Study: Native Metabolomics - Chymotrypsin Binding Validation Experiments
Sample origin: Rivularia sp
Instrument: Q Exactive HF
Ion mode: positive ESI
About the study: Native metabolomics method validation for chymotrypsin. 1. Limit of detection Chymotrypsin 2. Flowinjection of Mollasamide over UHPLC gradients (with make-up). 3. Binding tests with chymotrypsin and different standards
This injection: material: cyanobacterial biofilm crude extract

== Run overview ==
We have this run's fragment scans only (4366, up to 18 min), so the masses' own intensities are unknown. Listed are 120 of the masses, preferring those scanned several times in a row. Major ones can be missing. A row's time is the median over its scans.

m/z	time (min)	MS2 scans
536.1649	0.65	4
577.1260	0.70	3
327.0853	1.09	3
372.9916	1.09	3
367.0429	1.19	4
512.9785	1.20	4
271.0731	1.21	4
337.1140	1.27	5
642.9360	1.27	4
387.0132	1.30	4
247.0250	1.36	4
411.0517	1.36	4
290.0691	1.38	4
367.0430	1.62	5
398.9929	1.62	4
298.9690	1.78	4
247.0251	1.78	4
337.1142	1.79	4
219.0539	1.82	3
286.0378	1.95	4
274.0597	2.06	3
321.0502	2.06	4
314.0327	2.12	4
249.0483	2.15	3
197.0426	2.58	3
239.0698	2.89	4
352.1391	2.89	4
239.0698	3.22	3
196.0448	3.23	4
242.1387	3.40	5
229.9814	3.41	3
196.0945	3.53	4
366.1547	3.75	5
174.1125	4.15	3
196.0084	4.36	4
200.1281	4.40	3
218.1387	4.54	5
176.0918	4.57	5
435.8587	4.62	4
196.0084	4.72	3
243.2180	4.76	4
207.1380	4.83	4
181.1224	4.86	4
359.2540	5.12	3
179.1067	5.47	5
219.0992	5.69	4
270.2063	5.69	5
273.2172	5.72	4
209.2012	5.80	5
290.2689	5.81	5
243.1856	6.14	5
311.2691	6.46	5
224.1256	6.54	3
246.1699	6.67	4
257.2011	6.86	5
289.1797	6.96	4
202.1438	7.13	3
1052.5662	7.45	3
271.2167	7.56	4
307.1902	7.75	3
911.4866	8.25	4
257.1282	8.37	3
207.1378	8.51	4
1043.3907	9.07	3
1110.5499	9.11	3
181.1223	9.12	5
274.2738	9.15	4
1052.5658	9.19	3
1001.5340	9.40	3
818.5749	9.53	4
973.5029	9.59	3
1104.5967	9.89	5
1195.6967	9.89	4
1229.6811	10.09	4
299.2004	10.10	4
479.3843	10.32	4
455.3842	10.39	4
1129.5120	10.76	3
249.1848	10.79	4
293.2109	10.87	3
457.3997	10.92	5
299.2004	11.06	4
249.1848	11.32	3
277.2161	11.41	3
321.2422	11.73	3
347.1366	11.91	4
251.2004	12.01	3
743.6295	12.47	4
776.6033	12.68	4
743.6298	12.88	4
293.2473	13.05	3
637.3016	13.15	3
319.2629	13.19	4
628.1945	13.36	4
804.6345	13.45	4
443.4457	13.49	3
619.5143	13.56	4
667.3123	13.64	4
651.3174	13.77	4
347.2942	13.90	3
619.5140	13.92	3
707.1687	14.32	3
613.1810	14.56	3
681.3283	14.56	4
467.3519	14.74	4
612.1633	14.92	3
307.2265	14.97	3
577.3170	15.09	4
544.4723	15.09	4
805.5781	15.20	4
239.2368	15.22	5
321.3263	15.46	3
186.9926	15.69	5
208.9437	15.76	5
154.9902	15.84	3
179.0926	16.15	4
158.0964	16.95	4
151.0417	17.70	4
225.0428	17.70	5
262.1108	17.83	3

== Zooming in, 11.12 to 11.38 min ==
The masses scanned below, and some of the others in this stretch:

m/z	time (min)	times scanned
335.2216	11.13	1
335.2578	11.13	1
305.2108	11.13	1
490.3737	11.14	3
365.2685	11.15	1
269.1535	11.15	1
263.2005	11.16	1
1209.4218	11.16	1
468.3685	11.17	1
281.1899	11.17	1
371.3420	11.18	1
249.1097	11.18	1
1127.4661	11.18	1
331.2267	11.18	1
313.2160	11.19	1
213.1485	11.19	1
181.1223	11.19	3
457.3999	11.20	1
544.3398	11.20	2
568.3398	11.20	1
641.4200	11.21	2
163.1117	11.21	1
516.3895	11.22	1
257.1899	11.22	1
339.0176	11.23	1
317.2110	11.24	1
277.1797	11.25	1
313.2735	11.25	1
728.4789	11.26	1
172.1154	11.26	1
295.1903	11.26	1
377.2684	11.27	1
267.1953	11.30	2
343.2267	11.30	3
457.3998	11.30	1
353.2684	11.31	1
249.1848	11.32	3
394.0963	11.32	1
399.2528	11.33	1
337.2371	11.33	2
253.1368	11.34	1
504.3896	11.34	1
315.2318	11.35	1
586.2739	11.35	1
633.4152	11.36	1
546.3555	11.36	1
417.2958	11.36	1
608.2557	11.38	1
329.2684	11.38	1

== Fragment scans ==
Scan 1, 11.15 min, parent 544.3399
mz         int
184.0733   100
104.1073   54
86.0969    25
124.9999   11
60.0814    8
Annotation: LPC 20:4, C28H50NO7P, [M+H]+; lysophosphatidylcholine by its class-specific fragments.
Annotated peaks: 60.0814 = C3H10N+ | 86.0969 = C5H12N+ | 104.1073 = C5H14NO+ | 124.9999 = C2H6O4P+ | 184.0733 = C5H15NO4P+

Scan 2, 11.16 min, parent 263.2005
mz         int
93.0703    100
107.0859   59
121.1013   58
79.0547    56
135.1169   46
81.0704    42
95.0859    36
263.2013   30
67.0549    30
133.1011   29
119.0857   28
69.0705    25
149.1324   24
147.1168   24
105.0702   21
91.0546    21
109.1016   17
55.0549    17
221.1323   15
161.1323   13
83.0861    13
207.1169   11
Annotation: Ion formula C17H27O2+; adduct and structure open.
Annotated peaks: 55.0549 = C4H7+ | 67.0549 = C5H7+ | 69.0705 = C5H9+ | 79.0547 = C6H7+ | 81.0704 = C6H9+ | 83.0861 = C6H11+ | 91.0546 = C7H7+ | 93.0703 = C7H9+ | 95.0859 = C7H11+ | 105.0702 = C8H9+ | 107.0859 = C8H11+ | 109.1016 = C8H13+ | 119.0857 = C9H11+ | 121.1013 = C9H13+ | 133.1011 = C10H13+ | 135.1169 = C10H15+ | 147.1168 = C11H15+ | 149.1324 = C11H17+ | 161.1323 = C12H17+ | 263.2013 = C17H27O2+ (precursor)

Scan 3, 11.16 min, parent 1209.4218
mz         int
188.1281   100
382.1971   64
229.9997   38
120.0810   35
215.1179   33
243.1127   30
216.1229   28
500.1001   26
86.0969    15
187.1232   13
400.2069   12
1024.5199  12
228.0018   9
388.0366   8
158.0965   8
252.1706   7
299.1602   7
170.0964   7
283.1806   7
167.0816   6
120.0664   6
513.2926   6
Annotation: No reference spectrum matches. No formula scored well. Low-mass fragments fit 170.0964 C12H12N+, 167.0816 C8H11N2O2+, 158.0965 C11H12N+, 120.0810 C8H10N+, 86.0969 C5H12N+.

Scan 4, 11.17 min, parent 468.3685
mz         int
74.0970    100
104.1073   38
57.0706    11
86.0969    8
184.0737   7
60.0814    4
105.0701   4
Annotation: Best ion formula, uncertain: C27H50NO5+. This spectrum alone may not be enough to confirm it.
Annotated peaks: 57.0706 = C4H9+ | 60.0814 = C3H10N+ | 74.0970 = C4H12N+ | 86.0969 = C5H12N+ | 104.1073 = C5H14NO+ | 105.0701 = C8H9+

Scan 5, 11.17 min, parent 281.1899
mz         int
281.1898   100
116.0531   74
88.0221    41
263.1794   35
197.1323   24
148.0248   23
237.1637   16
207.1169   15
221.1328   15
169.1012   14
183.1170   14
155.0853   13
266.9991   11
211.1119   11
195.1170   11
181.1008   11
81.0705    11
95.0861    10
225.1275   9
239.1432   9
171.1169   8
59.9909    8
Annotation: Best ion formula, uncertain: C20H25O+.
Annotated peaks: 81.0705 = C6H9+ | 95.0861 = C7H11+ | 155.0853 = C12H11+ | 169.1012 = C13H13+ | 171.1169 = C13H15+ | 181.1008 = C14H13+ | 183.1170 = C14H15+ (C6H10O lost) | 195.1170 = C15H15+ (C5H10O lost) | 197.1323 = C15H17+ (C5H8O lost) | 207.1169 = C16H15+ (C4H10O lost) | 211.1119 = C15H15O+ (C5H10 lost) | 221.1328 = C17H17+ (C3H8O lost) | 225.1275 = C16H17O+ (C4H8 lost) | 237.1637 = C18H21+ (C2H4O lost) | 239.1432 = C17H19O+ (C3H6 lost) | 263.1794 = C20H23+ (H2O lost) | 281.1898 = C20H25O+ (precursor)

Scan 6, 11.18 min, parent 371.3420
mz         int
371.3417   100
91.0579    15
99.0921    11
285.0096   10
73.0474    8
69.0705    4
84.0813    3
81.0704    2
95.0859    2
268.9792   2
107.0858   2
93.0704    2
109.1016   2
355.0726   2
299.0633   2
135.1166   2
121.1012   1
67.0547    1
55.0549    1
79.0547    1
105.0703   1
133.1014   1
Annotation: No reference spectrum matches. No formula scored well. Low-mass fragments fit 133.1014 C10H13+, 121.1012 C9H13+, 109.1016 C8H13+, 107.0858 C8H11+, 105.0703 C8H9+, 99.0921 C5H11N2+, 95.0859 C7H11+, 93.0704 C7H9+, 84.0813 C5H10N+, 81.0704 C6H9+, 79.0547 C6H7+, 69.0705 C5H9+, 67.0547 C5H7+.

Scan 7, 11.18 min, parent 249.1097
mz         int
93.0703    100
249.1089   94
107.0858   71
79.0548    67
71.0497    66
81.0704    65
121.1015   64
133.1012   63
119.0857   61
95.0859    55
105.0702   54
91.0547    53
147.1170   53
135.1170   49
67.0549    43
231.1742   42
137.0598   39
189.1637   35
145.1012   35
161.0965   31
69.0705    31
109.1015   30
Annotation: Likely formula C12H18O4 ([M+Na]+, ion C12H18NaO4+).
Annotated peaks: 67.0549 = C5H7+ | 69.0705 = C5H9+ | 71.0497 = C4H7O+ | 79.0548 = C6H7+ | 81.0704 = C6H9+ | 91.0547 = C7H7+ | 93.0703 = C7H9+ | 95.0859 = C7H11+ | 105.0702 = C8H9+ | 107.0858 = C8H11+ | 109.1015 = C8H13+ | 119.0857 = C9H11+ | 121.1015 = C9H13+ | 133.1012 = C10H13+ | 135.1170 = C10H15+ | 137.0598 = C8H9O2+ | 145.1012 = C11H13+ | 147.1170 = C11H15+ | 161.0965 = C11H13O+ | 249.1089 = C12H18NaO4+ (precursor)

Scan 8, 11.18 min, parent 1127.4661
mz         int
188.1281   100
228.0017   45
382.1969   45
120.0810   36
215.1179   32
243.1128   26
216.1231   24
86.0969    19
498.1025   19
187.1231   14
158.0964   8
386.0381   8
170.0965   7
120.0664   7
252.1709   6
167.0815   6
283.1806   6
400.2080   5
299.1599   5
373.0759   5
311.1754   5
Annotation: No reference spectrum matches. No formula scored well. Low-mass fragments fit 170.0965 C12H12N+, 167.0815 C8H11N2O2+, 158.0964 C11H12N+, 120.0810 C8H10N+, 86.0969 C5H12N+.

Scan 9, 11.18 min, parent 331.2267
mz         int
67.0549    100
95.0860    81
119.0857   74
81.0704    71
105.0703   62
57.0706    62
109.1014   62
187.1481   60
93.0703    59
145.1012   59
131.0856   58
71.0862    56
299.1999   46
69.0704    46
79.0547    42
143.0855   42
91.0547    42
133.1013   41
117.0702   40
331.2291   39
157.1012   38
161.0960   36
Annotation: Ion formula C21H31O3+; adduct and structure open.
Annotated peaks: 57.0706 = C4H9+ | 67.0549 = C5H7+ | 69.0704 = C5H9+ | 71.0862 = C5H11+ | 79.0547 = C6H7+ | 81.0704 = C6H9+ | 91.0547 = C7H7+ | 93.0703 = C7H9+ | 95.0860 = C7H11+ | 105.0703 = C8H9+ | 109.1014 = C8H13+ | 117.0702 = C9H9+ | 119.0857 = C9H11+ | 131.0856 = C10H11+ | 133.1013 = C10H13+ | 143.0855 = C11H11+ | 145.1012 = C11H13+ | 157.1012 = C12H13+ | 161.0960 = C11H13O+ | 187.1481 = C14H19+ | 331.2291 = C21H31O3+ (precursor)

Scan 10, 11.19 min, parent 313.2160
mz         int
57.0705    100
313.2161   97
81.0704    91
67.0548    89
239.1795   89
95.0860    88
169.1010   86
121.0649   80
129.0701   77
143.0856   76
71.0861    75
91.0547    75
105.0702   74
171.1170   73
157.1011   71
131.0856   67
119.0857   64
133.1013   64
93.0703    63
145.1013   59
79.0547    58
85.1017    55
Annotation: Ion formula C21H29O2+; adduct and structure open.
Annotated peaks: 57.0705 = C4H9+ | 67.0548 = C5H7+ | 71.0861 = C5H11+ | 79.0547 = C6H7+ | 81.0704 = C6H9+ | 85.1017 = C6H13+ | 91.0547 = C7H7+ | 93.0703 = C7H9+ | 95.0860 = C7H11+ | 105.0702 = C8H9+ | 119.0857 = C9H11+ | 121.0649 = C8H9O+ | 129.0701 = C10H9+ | 131.0856 = C10H11+ | 133.1013 = C10H13+ | 143.0856 = C11H11+ | 145.1013 = C11H13+ | 157.1011 = C12H13+ | 169.1010 = C13H13+ | 171.1170 = C13H15+ | 239.1795 = C18H23+ (C3H6O2 lost) | 313.2161 = C21H29O2+ (precursor)

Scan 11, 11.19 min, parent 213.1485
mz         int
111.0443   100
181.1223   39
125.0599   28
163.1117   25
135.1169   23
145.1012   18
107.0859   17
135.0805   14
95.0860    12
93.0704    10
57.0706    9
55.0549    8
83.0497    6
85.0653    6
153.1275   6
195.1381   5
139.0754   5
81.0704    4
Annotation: Ion formula C12H21O3+; adduct and structure open.
Annotated peaks: 55.0549 = C4H7+ | 57.0706 = C4H9+ | 81.0704 = C6H9+ | 83.0497 = C5H7O+ | 85.0653 = C5H9O+ | 93.0704 = C7H9+ | 95.0860 = C7H11+ | 107.0859 = C8H11+ | 111.0443 = C6H7O2+ | 125.0599 = C7H9O2+ (C5H12O lost) | 135.0805 = C9H11O+ | 135.1169 = C10H15+ (C2H6O3 lost) | 139.0754 = C8H11O2+ (C4H10O lost) | 145.1012 = C11H13+ | 153.1275 = C10H17O+ (C2H4O2 lost) | 163.1117 = C11H15O+ | 181.1223 = C11H17O2+ (CH4O lost) | 195.1381 = C12H19O2+ (H2O lost)

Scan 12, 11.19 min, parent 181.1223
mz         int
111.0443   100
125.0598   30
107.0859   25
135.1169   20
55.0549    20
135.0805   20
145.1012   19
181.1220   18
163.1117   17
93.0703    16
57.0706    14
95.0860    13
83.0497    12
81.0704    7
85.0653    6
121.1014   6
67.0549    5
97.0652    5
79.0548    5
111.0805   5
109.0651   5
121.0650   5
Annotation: Ion formula C11H17O2+; adduct and structure open.
Annotated peaks: 55.0549 = C4H7+ | 57.0706 = C4H9+ | 67.0549 = C5H7+ | 79.0548 = C6H7+ | 81.0704 = C6H9+ | 83.0497 = C5H7O+ (C6H10O lost) | 85.0653 = C5H9O+ (C6H8O lost) | 93.0703 = C7H9+ (C4H8O2 lost) | 95.0860 = C7H11+ (C4H6O2 lost) | 97.0652 = C6H9O+ (C5H8O lost) | 107.0859 = C8H11+ (C3H6O2 lost) | 109.0651 = C7H9O+ (C4H8O lost) | 111.0443 = C6H7O2+ (C5H10 lost) | 111.0805 = C7H11O+ (C4H6O lost) | 121.0650 = C8H9O+ (C3H8O lost) | 121.1014 = C9H13+ (C2H4O2 lost) | 125.0598 = C7H9O2+ (C4H8 lost) | 135.0805 = C9H11O+ (C2H6O lost) | 135.1169 = C10H15+ (CH2O2 lost) | 145.1012 = C11H13+ (2 H2O lost) | 163.1117 = C11H15O+ (H2O lost) | 181.1220 = C11H17O2+ (precursor)

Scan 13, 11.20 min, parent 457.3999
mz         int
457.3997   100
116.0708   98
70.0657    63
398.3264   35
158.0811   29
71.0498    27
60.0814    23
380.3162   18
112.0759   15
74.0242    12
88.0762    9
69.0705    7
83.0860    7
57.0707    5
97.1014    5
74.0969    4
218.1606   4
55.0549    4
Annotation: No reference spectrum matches. Candidate ion formulas, none certain: C26H53N2O4+, score 0.63. The first would be C26H52N2O4 as [M+H]+. Assuming C26H53N2O4+: fragment formulas: 398.3264 C23H44NO4+, 380.3162 C23H42NO3+, 158.0811 C7H12NO3+, 116.0708 C5H10NO2+, 112.0759 C6H10NO+, 97.1014 C7H13+, 88.0762 C4H10NO+, 83.0860 C6H11+, 74.0969 C4H12N+, 74.0242 C2H4NO2+, 71.0498 C4H7O+, 70.0657 C4H8N+, 69.0705 C5H9+, 60.0814 C3H10N+, 57.0707 C4H9+, 55.0549 C4H7+. Mass differences fit C3H9N to 398.3264.

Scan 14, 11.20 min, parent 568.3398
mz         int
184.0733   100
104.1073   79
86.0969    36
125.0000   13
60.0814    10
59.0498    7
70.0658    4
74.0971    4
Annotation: Lipid: LPC 22:6 (C30H50NO7P, [M+H]+).
Annotated peaks: 59.0498 = C3H7O+ | 60.0814 = C3H10N+ | 70.0658 = C4H8N+ | 74.0971 = C4H12N+ | 86.0969 = C5H12N+ | 104.1073 = C5H14NO+ | 125.0000 = C2H6O4P+ | 184.0733 = C5H15NO4P+

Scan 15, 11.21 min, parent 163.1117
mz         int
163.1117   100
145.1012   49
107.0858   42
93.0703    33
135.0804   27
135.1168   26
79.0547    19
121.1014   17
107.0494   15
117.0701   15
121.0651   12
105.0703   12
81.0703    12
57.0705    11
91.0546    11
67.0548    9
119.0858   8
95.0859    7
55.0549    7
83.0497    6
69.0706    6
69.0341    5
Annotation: Ion formula C11H15O+; adduct and structure open.
Annotated peaks: 55.0549 = C4H7+ | 57.0705 = C4H9+ | 67.0548 = C5H7+ (C6H8O lost) | 69.0341 = C4H5O+ (C7H10 lost) | 69.0706 = C5H9+ (C6H6O lost) | 79.0547 = C6H7+ (C5H8O lost) | 81.0703 = C6H9+ (C5H6O lost) | 83.0497 = C5H7O+ (C6H8 lost) | 91.0546 = C7H7+ (C4H8O lost) | 93.0703 = C7H9+ (C4H6O lost) | 95.0859 = C7H11+ (C4H4O lost) | 105.0703 = C8H9+ (C3H6O lost) | 107.0494 = C7H7O+ (C4H8 lost) | 107.0858 = C8H11+ (C3H4O lost) | 117.0701 = C9H9+ (C2H6O lost) | 119.0858 = C9H11+ (C2H4O lost) | 121.0651 = C8H9O+ (C3H6 lost) | 121.1014 = C9H13+ (C2H2O lost) | 135.0804 = C9H11O+ (C2H4 lost) | 135.1168 = C10H15+ (CO lost) | 145.1012 = C11H13+ (H2O lost) | 163.1117 = C11H15O+ (precursor)

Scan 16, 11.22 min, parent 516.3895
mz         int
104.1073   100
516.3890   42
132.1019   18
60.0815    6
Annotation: Tentatively LDGCC 18:1, CCCCCCCCC=CCCCCCCCC(=O)OCC(O)COC(OCC[N+](C)(C)C)C(=O)[O-] or a related isomer (C28H53NO7, [M+H]+).
Annotated peaks: 60.0815 = C3H10N+ | 104.1073 = C5H14NO+ | 132.1019 = C6H14NO2+ | 516.3890 = C28H54NO7+ (precursor)

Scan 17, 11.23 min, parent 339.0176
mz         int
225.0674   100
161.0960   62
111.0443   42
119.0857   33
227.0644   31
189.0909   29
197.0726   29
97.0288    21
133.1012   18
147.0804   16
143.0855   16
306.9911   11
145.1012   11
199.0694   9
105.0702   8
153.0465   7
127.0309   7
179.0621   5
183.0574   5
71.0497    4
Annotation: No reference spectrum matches. No formula scored well. Low-mass fragments fit 133.1012 C10H13+, 119.0857 C9H11+, 111.0443 C6H7O2+, 105.0702 C8H9+, 97.0288 C5H5O2+.

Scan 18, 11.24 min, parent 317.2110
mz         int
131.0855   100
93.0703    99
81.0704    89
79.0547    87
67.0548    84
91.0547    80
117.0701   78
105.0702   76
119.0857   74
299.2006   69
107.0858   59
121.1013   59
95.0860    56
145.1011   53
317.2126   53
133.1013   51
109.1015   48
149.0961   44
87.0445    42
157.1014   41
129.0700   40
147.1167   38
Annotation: Best ion formula, uncertain: C20H29O3+.
Annotated peaks: 67.0548 = C5H7+ | 79.0547 = C6H7+ | 81.0704 = C6H9+ | 87.0445 = C4H7O2+ | 91.0547 = C7H7+ | 93.0703 = C7H9+ | 95.0860 = C7H11+ | 105.0702 = C8H9+ | 107.0858 = C8H11+ | 109.1015 = C8H13+ | 117.0701 = C9H9+ | 119.0857 = C9H11+ | 121.1013 = C9H13+ | 129.0700 = C10H9+ | 131.0855 = C10H11+ | 133.1013 = C10H13+ | 145.1011 = C11H13+ | 147.1167 = C11H15+ | 149.0961 = C10H13O+ | 157.1014 = C12H13+ | 299.2006 = C20H27O2+ (H2O lost) | 317.2126 = C20H29O3+ (precursor)

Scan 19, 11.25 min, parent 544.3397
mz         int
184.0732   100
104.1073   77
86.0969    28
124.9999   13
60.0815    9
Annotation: Level 3: LPC 20:4 | C28H50NO7P | [M+H]+. The chain is known only by its carbons and double bonds.
Annotated peaks: 60.0815 = C3H10N+ | 86.0969 = C5H12N+ | 104.1073 = C5H14NO+ | 124.9999 = C2H6O4P+ | 184.0732 = C5H15NO4P+

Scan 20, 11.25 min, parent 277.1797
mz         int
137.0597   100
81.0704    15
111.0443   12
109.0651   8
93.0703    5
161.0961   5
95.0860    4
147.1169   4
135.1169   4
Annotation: Ion formula C17H25O3+; adduct and structure open.
Annotated peaks: 81.0704 = C6H9+ | 93.0703 = C7H9+ | 95.0860 = C7H11+ | 109.0651 = C7H9O+ | 111.0443 = C6H7O2+ | 135.1169 = C10H15+ | 137.0597 = C8H9O2+ | 147.1169 = C11H15+ | 161.0961 = C11H13O+

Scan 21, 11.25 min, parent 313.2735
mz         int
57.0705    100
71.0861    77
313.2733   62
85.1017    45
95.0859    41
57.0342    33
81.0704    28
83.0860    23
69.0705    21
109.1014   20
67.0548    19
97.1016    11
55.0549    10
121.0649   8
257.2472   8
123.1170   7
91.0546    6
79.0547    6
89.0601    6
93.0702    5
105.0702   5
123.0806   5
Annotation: Ion formula C19H37O3+; adduct and structure open.
Annotated peaks: 55.0549 = C4H7+ | 57.0342 = C3H5O+ | 57.0705 = C4H9+ | 67.0548 = C5H7+ | 69.0705 = C5H9+ | 71.0861 = C5H11+ | 79.0547 = C6H7+ | 81.0704 = C6H9+ | 83.0860 = C6H11+ | 85.1017 = C6H13+ | 91.0546 = C7H7+ | 93.0702 = C7H9+ | 95.0859 = C7H11+ | 97.1016 = C7H13+ | 105.0702 = C8H9+ | 109.1014 = C8H13+ | 121.0649 = C8H9O+ | 123.0806 = C8H11O+ | 123.1170 = C9H15+ | 257.2472 = C16H33O2+ (C3H4O lost) | 313.2733 = C19H37O3+ (precursor)

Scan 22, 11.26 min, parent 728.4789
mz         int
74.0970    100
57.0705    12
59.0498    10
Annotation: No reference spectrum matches. Candidate ion formulas, none certain: C35H70NO14+, score 0.36. Low-mass fragments fit 74.0970 C4H12N+.

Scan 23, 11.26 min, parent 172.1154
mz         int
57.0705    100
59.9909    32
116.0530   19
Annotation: Likely formula C9H17NS ([M+H]+, ion C9H18NS+).
Candidates for C9H17NS [M+H]+, with the chance of each: 1-isothiocyanato-2,4,4-trimethylpentane, CC(CN=C=S)CC(C)(C)C, p=0.14 | CC(C)CCCCCN=C=S (in silico), p=0.07 | 1-isothiocyanatooctane, CCCCCCCCN=C=S, p=0.05 | other, p=0.74
Annotated peaks: 57.0705 = C4H9+ | 59.9909 = CH2NS+ | 116.0530 = C5H10NS+ (C4H8 lost)

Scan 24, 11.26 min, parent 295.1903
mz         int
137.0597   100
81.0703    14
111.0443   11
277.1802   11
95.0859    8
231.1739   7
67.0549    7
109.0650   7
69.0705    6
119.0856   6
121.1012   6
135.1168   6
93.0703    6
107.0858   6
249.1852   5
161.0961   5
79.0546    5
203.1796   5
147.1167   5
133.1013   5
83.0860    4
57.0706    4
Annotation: Likely formula C17H26O4 ([M+H]+, ion C17H27O4+).
Annotated peaks: 57.0706 = C4H9+ | 67.0549 = C5H7+ | 69.0705 = C5H9+ | 79.0546 = C6H7+ | 81.0703 = C6H9+ | 83.0860 = C6H11+ | 93.0703 = C7H9+ | 95.0859 = C7H11+ | 107.0858 = C8H11+ | 109.0650 = C7H9O+ | 111.0443 = C6H7O2+ | 119.0856 = C9H11+ | 121.1012 = C9H13+ | 133.1013 = C10H13+ | 135.1168 = C10H15+ | 137.0597 = C8H9O2+ | 147.1167 = C11H15+ | 161.0961 = C11H13O+ | 203.1796 = C15H23+ (C2H4O4 lost) | 249.1852 = C16H25O2+ (CH2O2 lost) | 277.1802 = C17H25O3+ (H2O lost)

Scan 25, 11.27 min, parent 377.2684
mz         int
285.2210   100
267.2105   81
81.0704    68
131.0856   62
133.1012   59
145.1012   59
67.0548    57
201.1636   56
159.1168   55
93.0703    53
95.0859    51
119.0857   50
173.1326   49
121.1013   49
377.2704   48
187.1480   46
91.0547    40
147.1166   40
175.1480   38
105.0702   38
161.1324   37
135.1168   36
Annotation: Probably MG 20:5, C23H36O4, as [M+H]+.
Annotated peaks: 67.0548 = C5H7+ | 81.0704 = C6H9+ | 91.0547 = C7H7+ | 93.0703 = C7H9+ | 95.0859 = C7H11+ | 105.0702 = C8H9+ | 119.0857 = C9H11+ | 121.1013 = C9H13+ | 131.0856 = C10H11+ | 133.1012 = C10H13+ | 135.1168 = C10H15+ | 145.1012 = C11H13+ | 147.1166 = C11H15+ | 159.1168 = C12H15+ | 161.1324 = C12H17+ | 173.1326 = C13H17+ | 175.1480 = C13H19+ | 187.1480 = C14H19+ | 201.1636 = C15H21+ | 267.2105 = C20H27+ | 285.2210 = C20H29O+ (C3H8O3 lost) | 377.2704 = C23H37O4+ (precursor)

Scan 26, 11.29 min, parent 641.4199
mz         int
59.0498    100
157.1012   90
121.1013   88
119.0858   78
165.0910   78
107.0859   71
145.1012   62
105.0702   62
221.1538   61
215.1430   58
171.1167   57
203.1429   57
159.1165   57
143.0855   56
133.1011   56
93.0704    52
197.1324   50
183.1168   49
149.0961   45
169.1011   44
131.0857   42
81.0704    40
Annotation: Likely formula C42H56O5 ([M+H]+, ion C42H57O5+).
Annotated peaks: 59.0498 = C3H7O+ | 81.0704 = C6H9+ | 93.0704 = C7H9+ | 105.0702 = C8H9+ | 107.0859 = C8H11+ | 119.0858 = C9H11+ | 121.1013 = C9H13+ | 131.0857 = C10H11+ | 133.1011 = C10H13+ | 143.0855 = C11H11+ | 145.1012 = C11H13+ | 149.0961 = C10H13O+ | 157.1012 = C12H13+ | 159.1165 = C12H15+ | 165.0910 = C10H13O2+ | 169.1011 = C13H13+ | 171.1167 = C13H15+ | 183.1168 = C14H15+ | 197.1324 = C15H17+ | 203.1429 = C14H19O+ | 215.1430 = C15H19O+ | 221.1538 = C14H21O2+

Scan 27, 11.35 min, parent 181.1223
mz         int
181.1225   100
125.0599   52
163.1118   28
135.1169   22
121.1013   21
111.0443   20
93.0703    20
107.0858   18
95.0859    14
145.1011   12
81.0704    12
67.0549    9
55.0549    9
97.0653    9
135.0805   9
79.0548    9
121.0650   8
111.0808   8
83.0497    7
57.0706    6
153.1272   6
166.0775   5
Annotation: Ion formula C11H17O2+; adduct and structure open.
Annotated peaks: 55.0549 = C4H7+ | 57.0706 = C4H9+ | 67.0549 = C5H7+ | 79.0548 = C6H7+ | 81.0704 = C6H9+ | 83.0497 = C5H7O+ (C6H10O lost) | 93.0703 = C7H9+ (C4H8O2 lost) | 95.0859 = C7H11+ (C4H6O2 lost) | 97.0653 = C6H9O+ (C5H8O lost) | 107.0858 = C8H11+ (C3H6O2 lost) | 111.0443 = C6H7O2+ (C5H10 lost) | 111.0808 = C7H11O+ (C4H6O lost) | 121.0650 = C8H9O+ (C3H8O lost) | 121.1013 = C9H13+ (C2H4O2 lost) | 125.0599 = C7H9O2+ (C4H8 lost) | 135.0805 = C9H11O+ (C2H6O lost) | 135.1169 = C10H15+ (CH2O2 lost) | 145.1011 = C11H13+ (2 H2O lost) | 153.1272 = C10H17O+ (CO lost) | 163.1118 = C11H15O+ (H2O lost) | 181.1225 = C11H17O2+ (precursor)

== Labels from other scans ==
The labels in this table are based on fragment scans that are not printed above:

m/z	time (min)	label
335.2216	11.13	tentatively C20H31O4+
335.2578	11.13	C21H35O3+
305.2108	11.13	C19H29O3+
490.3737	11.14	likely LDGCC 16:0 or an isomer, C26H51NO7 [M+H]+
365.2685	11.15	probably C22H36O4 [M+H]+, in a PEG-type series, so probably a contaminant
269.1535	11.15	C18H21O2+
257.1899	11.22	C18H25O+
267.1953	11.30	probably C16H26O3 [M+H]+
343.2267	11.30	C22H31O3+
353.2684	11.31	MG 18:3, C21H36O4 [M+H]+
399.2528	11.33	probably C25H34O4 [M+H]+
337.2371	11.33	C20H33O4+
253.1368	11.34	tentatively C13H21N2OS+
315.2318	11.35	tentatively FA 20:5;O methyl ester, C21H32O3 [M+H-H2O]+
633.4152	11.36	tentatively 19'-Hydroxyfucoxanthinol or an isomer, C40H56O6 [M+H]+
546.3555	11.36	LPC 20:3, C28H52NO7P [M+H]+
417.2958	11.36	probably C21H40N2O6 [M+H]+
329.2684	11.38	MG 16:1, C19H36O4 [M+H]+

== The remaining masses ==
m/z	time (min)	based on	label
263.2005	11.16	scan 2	C17H27O2+
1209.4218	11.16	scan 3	no label
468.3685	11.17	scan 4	tentatively C27H50NO5+
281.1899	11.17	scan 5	tentatively C20H25O+
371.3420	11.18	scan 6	no label
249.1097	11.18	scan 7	probably C12H18O4 [M+Na]+
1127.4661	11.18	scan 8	no label
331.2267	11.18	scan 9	C21H31O3+
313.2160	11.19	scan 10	C21H29O2+
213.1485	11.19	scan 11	C12H21O3+
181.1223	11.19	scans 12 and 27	C11H17O2+
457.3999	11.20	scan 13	no label
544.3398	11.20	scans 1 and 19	LPC 20:4, C28H50NO7P [M+H]+
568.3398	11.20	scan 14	LPC 22:6, C30H50NO7P [M+H]+
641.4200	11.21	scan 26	probably C42H56O5 [M+H]+
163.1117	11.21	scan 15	C11H15O+
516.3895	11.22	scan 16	tentatively LDGCC 18:1 or an isomer, C28H53NO7 [M+H]+
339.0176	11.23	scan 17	no label
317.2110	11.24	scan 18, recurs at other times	tentatively C20H29O3+ (perhaps background, or a peak's tail)
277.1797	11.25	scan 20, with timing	probably [M+H-H2O]+ of the molecule that gives 295.1903 (C17H26O4)
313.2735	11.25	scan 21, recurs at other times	C19H37O3+ (perhaps background, or a peak's tail)
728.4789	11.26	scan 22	no label
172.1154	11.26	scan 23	probably C9H17NS [M+H]+
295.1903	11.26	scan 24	probably C17H26O4 [M+H]+
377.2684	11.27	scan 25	likely MG 20:5, C23H36O4 [M+H]+
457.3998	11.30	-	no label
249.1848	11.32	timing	probably [M+H-H2O]+ of the molecule that gives 267.1953 (C16H26O3)
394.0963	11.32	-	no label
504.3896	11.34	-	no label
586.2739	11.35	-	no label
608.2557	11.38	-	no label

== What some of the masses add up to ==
- At 11.26 min, 2 masses probably come from one molecule, C17H26O4: 295.1903 [M+H]+ and 277.1797 [M+H-H2O]+.
- At 11.30 min, 2 masses probably come from one molecule, C16H26O3: 267.1953 [M+H]+ and 249.1848 [M+H-H2O]+.